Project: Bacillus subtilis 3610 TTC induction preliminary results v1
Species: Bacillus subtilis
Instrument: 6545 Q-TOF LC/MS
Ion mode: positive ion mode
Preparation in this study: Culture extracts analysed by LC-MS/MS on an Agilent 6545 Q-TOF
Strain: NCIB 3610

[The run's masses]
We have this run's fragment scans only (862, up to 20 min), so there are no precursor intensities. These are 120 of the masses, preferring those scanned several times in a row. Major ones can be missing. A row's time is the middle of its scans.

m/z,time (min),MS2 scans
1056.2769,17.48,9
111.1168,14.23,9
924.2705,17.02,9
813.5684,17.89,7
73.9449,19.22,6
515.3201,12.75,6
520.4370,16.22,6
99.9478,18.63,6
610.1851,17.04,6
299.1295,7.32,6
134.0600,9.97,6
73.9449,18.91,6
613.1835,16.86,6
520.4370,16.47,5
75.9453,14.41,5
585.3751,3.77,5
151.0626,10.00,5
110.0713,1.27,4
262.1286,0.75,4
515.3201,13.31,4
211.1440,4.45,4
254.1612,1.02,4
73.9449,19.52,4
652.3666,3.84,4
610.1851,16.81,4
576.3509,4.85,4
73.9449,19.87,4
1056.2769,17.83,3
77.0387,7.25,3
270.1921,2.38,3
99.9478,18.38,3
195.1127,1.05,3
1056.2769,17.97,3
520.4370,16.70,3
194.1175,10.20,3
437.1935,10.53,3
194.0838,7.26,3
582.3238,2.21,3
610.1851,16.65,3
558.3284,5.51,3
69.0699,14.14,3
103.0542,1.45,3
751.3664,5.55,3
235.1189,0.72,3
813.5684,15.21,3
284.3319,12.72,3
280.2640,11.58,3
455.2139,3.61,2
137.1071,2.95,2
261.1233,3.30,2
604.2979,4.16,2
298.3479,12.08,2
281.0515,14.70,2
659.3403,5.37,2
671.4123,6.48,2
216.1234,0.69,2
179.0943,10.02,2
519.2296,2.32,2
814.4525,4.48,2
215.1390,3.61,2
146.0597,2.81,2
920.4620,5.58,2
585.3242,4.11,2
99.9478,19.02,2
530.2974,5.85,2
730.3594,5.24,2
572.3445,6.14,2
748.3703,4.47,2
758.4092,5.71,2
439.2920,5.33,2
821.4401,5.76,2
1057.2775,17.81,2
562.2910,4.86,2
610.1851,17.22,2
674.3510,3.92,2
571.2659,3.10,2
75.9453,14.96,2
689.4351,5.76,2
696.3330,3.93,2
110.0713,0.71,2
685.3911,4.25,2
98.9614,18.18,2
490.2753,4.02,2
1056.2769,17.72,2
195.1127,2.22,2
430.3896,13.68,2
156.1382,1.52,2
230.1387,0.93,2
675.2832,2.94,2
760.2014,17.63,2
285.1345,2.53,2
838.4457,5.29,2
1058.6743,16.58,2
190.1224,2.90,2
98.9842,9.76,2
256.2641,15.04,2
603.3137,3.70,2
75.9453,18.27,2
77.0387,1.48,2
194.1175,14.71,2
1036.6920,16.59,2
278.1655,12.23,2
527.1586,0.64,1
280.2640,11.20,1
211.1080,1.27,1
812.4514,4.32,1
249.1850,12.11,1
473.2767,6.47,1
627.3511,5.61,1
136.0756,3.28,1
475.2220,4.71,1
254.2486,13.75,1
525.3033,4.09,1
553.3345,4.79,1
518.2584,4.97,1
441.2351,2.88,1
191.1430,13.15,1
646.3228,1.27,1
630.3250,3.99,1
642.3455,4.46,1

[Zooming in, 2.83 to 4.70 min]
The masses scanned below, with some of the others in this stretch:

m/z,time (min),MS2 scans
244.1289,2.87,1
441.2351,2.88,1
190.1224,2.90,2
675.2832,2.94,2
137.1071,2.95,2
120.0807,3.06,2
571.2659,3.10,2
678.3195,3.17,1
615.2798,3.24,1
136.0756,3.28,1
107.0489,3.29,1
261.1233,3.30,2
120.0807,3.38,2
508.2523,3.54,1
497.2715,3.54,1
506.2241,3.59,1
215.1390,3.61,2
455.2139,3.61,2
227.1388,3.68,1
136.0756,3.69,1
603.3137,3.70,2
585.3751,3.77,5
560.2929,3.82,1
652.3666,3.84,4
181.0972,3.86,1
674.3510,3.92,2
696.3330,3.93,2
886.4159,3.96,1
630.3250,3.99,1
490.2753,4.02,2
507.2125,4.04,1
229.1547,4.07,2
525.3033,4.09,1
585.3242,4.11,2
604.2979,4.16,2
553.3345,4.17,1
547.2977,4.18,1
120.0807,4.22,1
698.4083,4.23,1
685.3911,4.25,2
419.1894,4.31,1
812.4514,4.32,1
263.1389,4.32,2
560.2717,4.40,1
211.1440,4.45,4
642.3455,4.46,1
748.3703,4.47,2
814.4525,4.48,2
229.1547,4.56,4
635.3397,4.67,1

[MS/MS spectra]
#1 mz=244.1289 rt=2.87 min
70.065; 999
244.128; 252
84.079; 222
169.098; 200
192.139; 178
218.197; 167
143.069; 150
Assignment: Precursor loses C2H5NO2 to 169.098. Candidate ion formulas, none certain: C10H18N3O4+ 0.25.

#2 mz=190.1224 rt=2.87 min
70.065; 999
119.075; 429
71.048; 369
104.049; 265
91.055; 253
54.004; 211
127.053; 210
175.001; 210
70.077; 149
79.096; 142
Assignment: C12H16NO+; most likely C12H15NO as [M+H]+. No structure assigned.
Fragment ions: 127.053 C10H7+; 104.049 C7H6N+ loss of C5H10O; 91.055 C7H7+ loss of C5H9NO; 71.048 C4H7O+ loss of C8H9N; 70.065 C4H8N+ loss of C8H8O

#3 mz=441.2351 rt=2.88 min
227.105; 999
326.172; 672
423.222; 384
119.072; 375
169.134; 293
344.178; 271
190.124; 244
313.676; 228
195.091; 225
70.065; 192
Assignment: Tentative composition C20H33N4O7+. A better scan would help confirm this.
Fragment ions: 423.222 C20H31N4O6+ loss of H2O; 326.172 C15H24N3O5+ loss of C5H9NO2; 195.091 C13H11N2+; 169.134 C9H17N2O+; 119.072 C8H9N+•; 70.065 C4H8N+

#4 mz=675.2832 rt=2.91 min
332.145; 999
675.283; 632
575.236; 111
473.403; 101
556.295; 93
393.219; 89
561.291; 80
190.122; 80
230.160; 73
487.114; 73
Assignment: No annotation.

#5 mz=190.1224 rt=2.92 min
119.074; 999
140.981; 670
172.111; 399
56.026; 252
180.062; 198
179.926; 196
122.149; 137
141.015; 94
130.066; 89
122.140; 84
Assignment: Tentative composition C12H16NO+.

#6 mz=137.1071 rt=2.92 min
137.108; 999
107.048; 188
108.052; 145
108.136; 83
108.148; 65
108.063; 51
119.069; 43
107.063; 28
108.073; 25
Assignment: Tentative composition C8H13N2+. A better scan would help confirm this.

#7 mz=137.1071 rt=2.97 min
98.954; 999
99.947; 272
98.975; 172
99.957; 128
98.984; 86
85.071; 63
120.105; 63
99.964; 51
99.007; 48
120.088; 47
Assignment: Tentative composition C8H13N2+. Some main peaks are unassigned, so the spectrum may be mixed.

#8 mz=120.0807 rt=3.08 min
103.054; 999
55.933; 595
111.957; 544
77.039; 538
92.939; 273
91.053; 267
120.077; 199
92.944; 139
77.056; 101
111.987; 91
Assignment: Ion formula C8H10N+; adduct and structure open.
Fragment ions: 103.054 C8H7+ loss of NH3; 91.053 C7H7+ loss of CH3N; 77.039 C6H5+ loss of C2H5N

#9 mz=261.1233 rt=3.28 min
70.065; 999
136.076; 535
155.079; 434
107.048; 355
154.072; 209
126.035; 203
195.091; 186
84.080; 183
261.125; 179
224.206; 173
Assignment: Likely cyclo(tyrosyl-prolyl), O=C1NC(Cc2ccc(O)cc2)C(=O)N2CCCC12 or a close isomer (C14H16N2O3, [M+H]+).
Fragment ions: 261.125 C14H17N2O3+ (precursor); 195.091 C13H11N2+; 136.076 C8H10NO+ loss of C6H7NO2; 107.048 C7H7O+ loss of C7H10N2O2; 84.080 C5H10N+ loss of C9H7NO3; 70.065 C4H8N+ loss of C10H9NO3

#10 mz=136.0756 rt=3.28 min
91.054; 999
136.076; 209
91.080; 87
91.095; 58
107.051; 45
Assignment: Ion formula C8H10NO+; adduct and structure open.
Fragment ions: 136.076 C8H10NO+ (precursor); 91.054 C7H7+ loss of CH3NO

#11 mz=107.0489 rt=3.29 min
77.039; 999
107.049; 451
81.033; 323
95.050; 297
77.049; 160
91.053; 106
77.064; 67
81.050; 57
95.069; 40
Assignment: Tentative composition C7H7O+.
Fragment ions: 107.049 C7H7O+ (precursor); 81.033 C5H5O+ loss of C2H2; 77.039 C6H5+ loss of CH2O

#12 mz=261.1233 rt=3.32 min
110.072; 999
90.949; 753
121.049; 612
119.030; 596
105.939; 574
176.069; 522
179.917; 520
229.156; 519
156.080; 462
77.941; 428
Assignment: Ion formula C14H17N2O3+; adduct and structure open. A better scan would help confirm this. Some main peaks are unassigned, so the spectrum may be mixed.

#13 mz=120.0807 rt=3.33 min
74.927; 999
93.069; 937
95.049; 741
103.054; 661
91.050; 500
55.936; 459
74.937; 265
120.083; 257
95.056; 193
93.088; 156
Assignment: Ion formula C8H10N+; adduct and structure open. Possibly formed in the source. Some main peaks are unassigned, so the spectrum may be mixed.

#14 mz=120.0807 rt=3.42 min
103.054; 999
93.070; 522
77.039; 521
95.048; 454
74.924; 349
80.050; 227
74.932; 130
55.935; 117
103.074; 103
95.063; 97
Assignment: Ion formula C8H10N+; adduct and structure open.
Fragment ions: 103.054 C8H7+ loss of NH3; 93.070 C7H9+ loss of HCN; 80.050 C5H6N+ loss of C3H4; 77.039 C6H5+ loss of C2H5N

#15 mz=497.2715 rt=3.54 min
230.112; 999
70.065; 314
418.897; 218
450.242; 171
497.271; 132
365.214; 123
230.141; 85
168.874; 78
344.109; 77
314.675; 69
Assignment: [M+H]+ of C22H36N6O7; a weak lead is CCC(C)C(NC(=O)C1CCCN1C(=O)CN)C(=O)N1CCCC1C(=O)NC(CC(N)=O)C(=O)O or something close to it. Likely class: Polypeptides. A better scan would help confirm this.
Fragment ions: 497.271 C22H37N6O7+ (precursor); 365.214 C13H29N6O6+ loss of C9H8O; 230.141 C12H16N5+; 230.112 C7H14N6O3+•; 70.065 C4H8N+

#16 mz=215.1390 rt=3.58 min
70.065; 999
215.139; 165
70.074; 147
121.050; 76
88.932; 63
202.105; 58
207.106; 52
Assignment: C10H19N2O3+; most likely C10H18N2O3 as [M+H]+. No structure assigned.
Structure candidates for C10H18N2O3 [M+H]+, most likely first: 23% H-Pro-Val-OH, CC(C)C(NC(=O)C1CCCN1)C(=O)O; 77% something else
Fragment ions: 215.139 C10H19N2O3+ (precursor); 70.065 C4H8N+ loss of C6H11NO3

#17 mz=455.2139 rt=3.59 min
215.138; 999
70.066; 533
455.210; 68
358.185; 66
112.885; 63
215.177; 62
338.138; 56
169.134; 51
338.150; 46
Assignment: Tentative composition C20H31N4O8+. This spectrum alone may not be enough to confirm it.
Fragment ions: 455.210 C20H31N4O8+ (precursor); 358.185 C17H28NO7+ loss of C3H3N3O; 338.150 C19H20N3O3+; 215.138 C10H19N2O3+; 169.134 C9H17N2O+

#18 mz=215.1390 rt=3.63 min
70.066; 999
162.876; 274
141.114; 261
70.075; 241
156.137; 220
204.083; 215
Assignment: C10H19N2O3+; most likely C10H18N2O3 as [M+H]+. No structure assigned.
Structure candidates for C10H18N2O3 [M+H]+, most likely first: 16% H-Pro-Val-OH, CC(C)C(NC(=O)C1CCCN1)C(=O)O; 84% something else
Fragment ions: 70.066 C4H8N+ loss of C6H11NO3

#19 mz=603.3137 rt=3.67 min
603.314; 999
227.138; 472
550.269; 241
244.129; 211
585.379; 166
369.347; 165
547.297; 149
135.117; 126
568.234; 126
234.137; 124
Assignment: No annotation.

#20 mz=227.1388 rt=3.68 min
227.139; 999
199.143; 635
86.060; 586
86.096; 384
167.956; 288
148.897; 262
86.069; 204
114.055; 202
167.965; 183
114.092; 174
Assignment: C11H19N2O3+; most likely C11H18N2O3 as [M+H]+. No structure assigned.
Structure candidates for C11H18N2O3 [M+H]+, most likely first: 43% cyclo(L-Leu-L-4-Hyp), CC(C)CC1NC(=O)C2CC(O)CN2C1=O; 7% cyclo(2-Hydroxy-Pro-Leu), CC(C)CC1NC(=O)C2(O)CCCN2C1=O; 4% CCC(C)C1NC(=O)C2CC(O)CN2C1=O; 46% something else
Fragment ions: 227.139 C11H19N2O3+ (precursor); 199.143 C10H19N2O2+ loss of CO; 114.092 C6H12NO+ loss of C5H7NO2; 114.055 C5H8NO2+ loss of C6H11NO; 86.096 C5H12N+ loss of C6H7NO3; 86.060 C4H8NO+ loss of C7H11NO2

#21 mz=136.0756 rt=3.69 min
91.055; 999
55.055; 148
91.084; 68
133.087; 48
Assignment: Ion formula C8H10NO+; adduct and structure open.
Fragment ions: 91.055 C7H7+ loss of CH3NO; 55.055 C4H7+ loss of C4H3NO

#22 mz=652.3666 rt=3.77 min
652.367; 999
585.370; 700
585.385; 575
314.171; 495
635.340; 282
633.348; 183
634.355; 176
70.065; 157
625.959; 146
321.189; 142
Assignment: Precursor loses NH3 to 635.340, H2O to 634.355.

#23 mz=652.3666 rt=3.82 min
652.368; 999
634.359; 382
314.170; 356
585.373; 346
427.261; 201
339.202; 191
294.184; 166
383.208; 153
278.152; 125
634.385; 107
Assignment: Tentative composition C30H50N7O9+.
Fragment ions: 652.368 C30H50N7O9+ (precursor); 634.359 C30H48N7O8+ loss of H2O; 294.184 C20H24NO+

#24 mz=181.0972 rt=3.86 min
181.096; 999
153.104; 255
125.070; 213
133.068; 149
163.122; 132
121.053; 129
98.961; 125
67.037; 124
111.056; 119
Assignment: Tentative composition C9H13N2O2+.

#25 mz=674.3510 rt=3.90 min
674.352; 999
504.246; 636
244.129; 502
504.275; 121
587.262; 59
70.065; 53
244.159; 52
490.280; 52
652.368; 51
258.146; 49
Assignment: Tentative composition C32H48N7O9+.
Structure candidates for C32H47N7O9 [M+H]+, most likely first: 19% CC(N)C(=O)NC(C(=O)N1CCCC1C(=O)NC(Cc1ccc(O)cc1)C(=O)N1CCCC1C(=O)NC(CCC(N)=O)C(=O)O)C(C)C; 81% something else
Fragment ions: 674.352 C32H48N7O9+ (precursor); 258.146 C12H16N7+; 70.065 C4H8N+

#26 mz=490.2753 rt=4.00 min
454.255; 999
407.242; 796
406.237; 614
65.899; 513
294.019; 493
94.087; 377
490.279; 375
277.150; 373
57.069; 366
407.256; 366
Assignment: Precursor loses 2 H2O to 454.255.

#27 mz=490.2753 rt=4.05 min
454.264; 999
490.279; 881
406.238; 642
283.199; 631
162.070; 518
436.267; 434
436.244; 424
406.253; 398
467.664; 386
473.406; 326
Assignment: Precursor loses 3 H2O to 436.244.

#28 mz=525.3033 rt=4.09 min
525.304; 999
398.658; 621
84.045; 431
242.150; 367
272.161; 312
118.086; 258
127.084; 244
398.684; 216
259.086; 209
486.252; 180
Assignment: No annotation.

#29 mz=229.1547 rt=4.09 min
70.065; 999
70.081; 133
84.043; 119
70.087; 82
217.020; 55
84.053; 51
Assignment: C11H21N2O3+; most likely C11H20N2O3 as [M+H]+. No structure assigned.
Structure candidates for C11H20N2O3 [M+H]+, most likely first: 14% Pro-ile, CCC(C)C(NC(=O)C1CCCN1)C(=O)O; 86% something else
Fragment ions: 70.065 C4H8N+ loss of C7H13NO3

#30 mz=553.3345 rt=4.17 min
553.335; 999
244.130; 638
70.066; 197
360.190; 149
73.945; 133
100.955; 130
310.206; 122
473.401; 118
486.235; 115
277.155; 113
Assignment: Tentative composition C26H45N6O7+. A better scan would help confirm this.
Structure candidates for C26H44N6O7 [M+H]+, most likely first: 24% CC(C)CC(N)C(=O)N1CCCC1C(=O)NC(C(=O)N1CCCC1C(=O)NC(CCC(N)=O)C(=O)O)C(C)C; 76% something else
Fragment ions: 553.335 C26H45N6O7+ (precursor); 277.155 C15H21N2O3+; 244.130 C10H18N3O4+; 70.066 C4H8N+

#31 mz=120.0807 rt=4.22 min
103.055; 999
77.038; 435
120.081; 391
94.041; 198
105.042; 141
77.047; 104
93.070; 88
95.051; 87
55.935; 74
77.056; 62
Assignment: Ion formula C8H10N+; adduct and structure open. A better scan would help confirm this.
Fragment ions: 120.081 C8H10N+ (precursor); 103.055 C8H7+ loss of NH3; 93.070 C7H9+ loss of HCN; 77.038 C6H5+ loss of C2H5N

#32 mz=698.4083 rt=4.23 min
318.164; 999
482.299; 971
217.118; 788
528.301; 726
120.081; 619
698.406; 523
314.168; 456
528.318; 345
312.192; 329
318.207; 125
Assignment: No annotation.

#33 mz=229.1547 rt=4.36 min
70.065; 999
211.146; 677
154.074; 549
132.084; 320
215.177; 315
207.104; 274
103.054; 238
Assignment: Tentative composition C11H21N2O3+.
Fragment ions: 154.074 C7H10N2O2+•; 103.054 C8H7+; 70.065 C4H8N+ loss of C7H13NO3

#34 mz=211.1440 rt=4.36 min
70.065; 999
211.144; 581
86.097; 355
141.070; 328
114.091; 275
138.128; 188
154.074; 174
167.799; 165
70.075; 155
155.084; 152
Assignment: [M+H]+ of C11H18N2O2; a weak lead is Cyclo(proline-leucine), CC(C)CC1NC(=O)C2CCCN2C1=O or something close to it. Likely class: Carboxylic acids and derivatives.
Structure candidates for C11H18N2O2 [M+H]+, most likely first: 44% Cyclo(proline-leucine), CC(C)CC1NC(=O)C2CCCN2C1=O; 56% something else
Fragment ions: 211.144 C11H19N2O2+ (precursor); 154.074 C7H10N2O2+•; 138.128 C9H16N+ loss of C2H3NO2; 114.091 C6H12NO+ loss of C5H7NO; 70.065 C4H8N+ loss of C7H11NO2

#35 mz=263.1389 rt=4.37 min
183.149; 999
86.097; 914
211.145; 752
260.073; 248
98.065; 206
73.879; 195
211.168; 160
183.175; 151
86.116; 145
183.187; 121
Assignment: Tentative composition C14H19N2O3+. A better scan would help confirm this.

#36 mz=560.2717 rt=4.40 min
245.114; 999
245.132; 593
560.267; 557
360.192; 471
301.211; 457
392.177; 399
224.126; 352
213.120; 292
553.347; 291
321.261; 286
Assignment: Tentative composition C27H38N5O8+. A better scan would help confirm this.
Structure candidates for C27H37N5O8 [M+H]+, most likely first: 28% CC(N)C(=O)N1CCCC1C(=O)NC(Cc1ccccc1)C(=O)N1CCCC1C(=O)NC(CCC(=O)O)C(=O)O; 4% CC1NC(=O)C(C)OC(=O)C(C(C)O)NC(=O)C2CCCN2C(=O)C(C)NC(=O)C(Cc2ccccc2)NC1=O (in silico); 68% something else
Fragment ions: 560.267 C27H38N5O8+ (precursor); 392.177 C14H26N5O8+ loss of C13H12; 360.192 C19H26N3O4+; 301.211 C15H29N2O4+; 245.132 C19H17+; 245.114 C10H17N2O5+; 213.120 C5H17N4O5+

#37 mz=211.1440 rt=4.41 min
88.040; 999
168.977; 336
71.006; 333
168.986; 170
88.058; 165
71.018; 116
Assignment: C11H19N2O2+; most likely C11H18N2O2 as [M+H]+. No structure assigned. Some main peaks are unassigned, so the spectrum may be mixed.

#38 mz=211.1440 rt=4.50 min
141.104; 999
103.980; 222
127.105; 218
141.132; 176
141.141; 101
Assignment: Tentative composition C11H19N2O2+. A better scan would help confirm this.

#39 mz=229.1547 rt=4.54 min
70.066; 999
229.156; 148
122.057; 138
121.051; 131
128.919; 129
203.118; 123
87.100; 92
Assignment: C11H21N2O3+; most likely C11H20N2O3 as [M+H]+. No structure assigned. A better scan would help confirm this.
Structure candidates for C11H20N2O3 [M+H]+, most likely first: 13% Pro-ile, CCC(C)C(NC(=O)C1CCCN1)C(=O)O; 87% something else
Fragment ions: 229.156 C11H21N2O3+ (precursor); 121.051 C7H7NO+•; 70.066 C4H8N+ loss of C7H13NO3

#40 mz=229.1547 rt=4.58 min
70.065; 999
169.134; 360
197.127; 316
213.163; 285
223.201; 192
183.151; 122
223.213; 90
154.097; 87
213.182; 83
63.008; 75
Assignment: C11H21N2O3+; most likely C11H20N2O3 as [M+H]+. No structure assigned.
Structure candidates for C11H20N2O3 [M+H]+, most likely first: 16% Pro-ile, CCC(C)C(NC(=O)C1CCCN1)C(=O)O; 84% something else
Fragment ions: 169.134 C9H17N2O+ loss of C2H4O2; 70.065 C4H8N+ loss of C7H13NO3; 63.008 CH3O3+ loss of C10H18N2

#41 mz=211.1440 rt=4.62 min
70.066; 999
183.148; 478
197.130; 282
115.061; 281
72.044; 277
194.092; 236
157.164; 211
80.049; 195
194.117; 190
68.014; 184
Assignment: Tentative composition C11H19N2O2+. A better scan would help confirm this.

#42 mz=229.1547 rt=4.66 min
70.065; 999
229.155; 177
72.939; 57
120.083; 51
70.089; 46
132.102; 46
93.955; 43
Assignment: [M+H]+ of C11H20N2O3; a weak lead is Pro-ile, CCC(C)C(NC(=O)C1CCCN1)C(=O)O or something close to it. Likely class: Carboxylic acids and derivatives.
Structure candidates for C11H20N2O3 [M+H]+, most likely first: 44% Pro-ile, CCC(C)C(NC(=O)C1CCCN1)C(=O)O; 56% something else
Fragment ions: 229.155 C11H21N2O3+ (precursor); 132.102 C6H14NO2+ loss of C5H7NO; 70.065 C4H8N+ loss of C7H13NO3

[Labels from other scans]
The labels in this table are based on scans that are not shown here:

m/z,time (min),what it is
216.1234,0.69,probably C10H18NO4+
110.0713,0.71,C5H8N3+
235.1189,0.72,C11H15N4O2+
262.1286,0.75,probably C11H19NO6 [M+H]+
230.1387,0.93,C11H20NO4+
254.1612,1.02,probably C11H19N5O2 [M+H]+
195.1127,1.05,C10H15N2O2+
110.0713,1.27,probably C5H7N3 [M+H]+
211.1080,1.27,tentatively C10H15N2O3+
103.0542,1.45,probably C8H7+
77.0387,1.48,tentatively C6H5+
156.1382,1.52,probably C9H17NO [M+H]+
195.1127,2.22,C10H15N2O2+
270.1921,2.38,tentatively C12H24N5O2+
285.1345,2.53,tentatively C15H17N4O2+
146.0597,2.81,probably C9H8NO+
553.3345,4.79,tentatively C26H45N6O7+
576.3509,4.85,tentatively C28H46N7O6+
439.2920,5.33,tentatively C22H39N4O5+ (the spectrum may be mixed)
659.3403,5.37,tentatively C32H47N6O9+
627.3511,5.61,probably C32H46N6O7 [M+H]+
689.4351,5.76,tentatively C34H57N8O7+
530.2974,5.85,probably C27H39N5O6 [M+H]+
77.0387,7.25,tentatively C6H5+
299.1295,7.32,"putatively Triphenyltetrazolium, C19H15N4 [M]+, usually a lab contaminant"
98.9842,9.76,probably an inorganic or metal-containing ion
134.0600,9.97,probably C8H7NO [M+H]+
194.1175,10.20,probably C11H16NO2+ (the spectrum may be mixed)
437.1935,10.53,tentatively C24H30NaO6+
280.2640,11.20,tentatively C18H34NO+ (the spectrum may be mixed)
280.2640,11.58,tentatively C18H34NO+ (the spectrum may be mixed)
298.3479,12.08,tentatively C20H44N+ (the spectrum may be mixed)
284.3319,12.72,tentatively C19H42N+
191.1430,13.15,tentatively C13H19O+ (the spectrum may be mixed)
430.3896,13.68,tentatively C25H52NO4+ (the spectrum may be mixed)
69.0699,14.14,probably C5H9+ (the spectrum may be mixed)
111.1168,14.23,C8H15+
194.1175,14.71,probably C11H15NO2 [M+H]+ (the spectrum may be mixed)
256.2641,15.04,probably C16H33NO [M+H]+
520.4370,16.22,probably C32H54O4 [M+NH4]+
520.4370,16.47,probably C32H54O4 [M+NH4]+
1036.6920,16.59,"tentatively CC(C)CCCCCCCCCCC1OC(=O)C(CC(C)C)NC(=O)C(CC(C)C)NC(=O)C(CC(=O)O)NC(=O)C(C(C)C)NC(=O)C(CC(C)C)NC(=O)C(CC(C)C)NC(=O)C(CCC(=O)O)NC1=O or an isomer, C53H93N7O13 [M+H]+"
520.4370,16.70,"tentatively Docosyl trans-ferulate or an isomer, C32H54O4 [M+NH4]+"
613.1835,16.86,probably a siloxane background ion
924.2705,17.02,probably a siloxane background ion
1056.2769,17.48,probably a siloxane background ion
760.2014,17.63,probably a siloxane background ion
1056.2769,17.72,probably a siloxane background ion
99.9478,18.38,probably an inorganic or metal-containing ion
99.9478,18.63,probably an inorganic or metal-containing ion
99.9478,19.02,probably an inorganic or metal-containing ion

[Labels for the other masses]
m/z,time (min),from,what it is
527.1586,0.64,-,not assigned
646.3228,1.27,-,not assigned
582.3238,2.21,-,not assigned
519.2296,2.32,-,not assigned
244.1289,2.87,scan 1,not assigned
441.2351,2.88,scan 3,tentatively C20H33N4O7+
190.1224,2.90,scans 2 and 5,probably C12H15NO [M+H]+
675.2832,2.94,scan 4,not assigned
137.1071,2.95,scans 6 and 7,tentatively C8H13N2+
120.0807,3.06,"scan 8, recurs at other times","C8H10N+ (perhaps background, or a peak's tail)"
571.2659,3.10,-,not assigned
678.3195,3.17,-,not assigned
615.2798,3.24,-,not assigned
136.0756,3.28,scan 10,C8H10NO+
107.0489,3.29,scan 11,tentatively C7H7O+
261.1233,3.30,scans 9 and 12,"likely cyclo(tyrosyl-prolyl) or an isomer, C14H16N2O3 [M+H]+"
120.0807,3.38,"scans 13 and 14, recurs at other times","probably C8H10N+ (the spectrum may be mixed) (perhaps background, or a peak's tail)"
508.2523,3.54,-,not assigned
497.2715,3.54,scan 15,"tentatively CCC(C)C(NC(=O)C1CCCN1C(=O)CN)C(=O)N1CCCC1C(=O)NC(CC(N)=O)C(=O)O or an isomer, C22H36N6O7 [M+H]+"
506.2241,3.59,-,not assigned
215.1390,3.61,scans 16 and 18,probably C10H18N2O3 [M+H]+
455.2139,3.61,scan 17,tentatively C20H31N4O8+
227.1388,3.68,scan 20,probably C11H18N2O3 [M+H]+
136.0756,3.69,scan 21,C8H10NO+
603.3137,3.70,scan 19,not assigned
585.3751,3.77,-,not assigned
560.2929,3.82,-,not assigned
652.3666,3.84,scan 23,tentatively C30H50N7O9+
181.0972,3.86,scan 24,tentatively C9H13N2O2+
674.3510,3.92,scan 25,tentatively C32H48N7O9+
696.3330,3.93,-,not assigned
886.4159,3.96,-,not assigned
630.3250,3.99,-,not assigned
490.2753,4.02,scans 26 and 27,not assigned
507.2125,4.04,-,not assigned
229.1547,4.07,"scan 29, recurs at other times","probably C11H20N2O3 [M+H]+ (perhaps background, or a peak's tail)"
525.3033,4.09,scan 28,not assigned
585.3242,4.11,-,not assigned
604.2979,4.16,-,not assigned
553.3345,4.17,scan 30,tentatively C26H45N6O7+
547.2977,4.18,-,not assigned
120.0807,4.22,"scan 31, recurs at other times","probably C8H10N+ (perhaps background, or a peak's tail)"
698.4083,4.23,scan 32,not assigned
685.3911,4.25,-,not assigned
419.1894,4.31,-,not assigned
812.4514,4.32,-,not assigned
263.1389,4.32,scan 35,tentatively C14H19N2O3+
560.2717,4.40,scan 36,tentatively C27H38N5O8+
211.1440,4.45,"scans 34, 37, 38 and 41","tentatively Cyclo(proline-leucine) or an isomer, C11H18N2O2 [M+H]+"
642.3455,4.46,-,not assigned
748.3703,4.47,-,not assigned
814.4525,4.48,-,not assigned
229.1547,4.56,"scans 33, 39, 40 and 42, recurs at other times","tentatively Pro-ile or an isomer, C11H20N2O3 [M+H]+ (perhaps background, or a peak's tail)"
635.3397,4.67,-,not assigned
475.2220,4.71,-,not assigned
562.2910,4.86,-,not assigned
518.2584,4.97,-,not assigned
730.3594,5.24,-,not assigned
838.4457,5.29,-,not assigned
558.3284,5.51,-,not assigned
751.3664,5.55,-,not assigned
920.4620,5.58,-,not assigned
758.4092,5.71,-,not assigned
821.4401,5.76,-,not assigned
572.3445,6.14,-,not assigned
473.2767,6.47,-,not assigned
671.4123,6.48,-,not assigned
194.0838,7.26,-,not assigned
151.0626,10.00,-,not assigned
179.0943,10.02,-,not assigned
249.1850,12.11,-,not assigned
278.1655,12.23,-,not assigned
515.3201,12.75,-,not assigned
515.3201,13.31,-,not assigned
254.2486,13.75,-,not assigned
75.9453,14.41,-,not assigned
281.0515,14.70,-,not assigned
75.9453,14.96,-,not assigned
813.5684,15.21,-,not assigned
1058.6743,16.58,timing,probably [M+Na]+ of the molecule that gives 1036.6920 (C53H93N7O13)
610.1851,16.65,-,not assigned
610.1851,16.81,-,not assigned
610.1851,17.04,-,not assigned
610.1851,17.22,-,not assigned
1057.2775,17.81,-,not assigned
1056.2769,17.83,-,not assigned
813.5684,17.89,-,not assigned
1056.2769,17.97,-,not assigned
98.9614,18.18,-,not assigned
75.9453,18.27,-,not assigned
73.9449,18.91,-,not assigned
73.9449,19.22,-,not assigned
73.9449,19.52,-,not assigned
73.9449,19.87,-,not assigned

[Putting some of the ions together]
- At 16.59 min, 2 masses probably come from one molecule, tentatively CC(C)CCCCCCCCCCC1OC(=O)C(CC(C)C)NC(=O)C(CC(C)C)NC(=O)C(CC(=O)O)NC(=O)C(C(C)C)NC(=O)C(CC(C)C)NC(=O)C(CC(C)C)NC(=O)C(CCC(=O)O)NC1=O or an isomer (C53H93N7O13): 1036.6920 [M+H]+ and 1058.6743 [M+Na]+.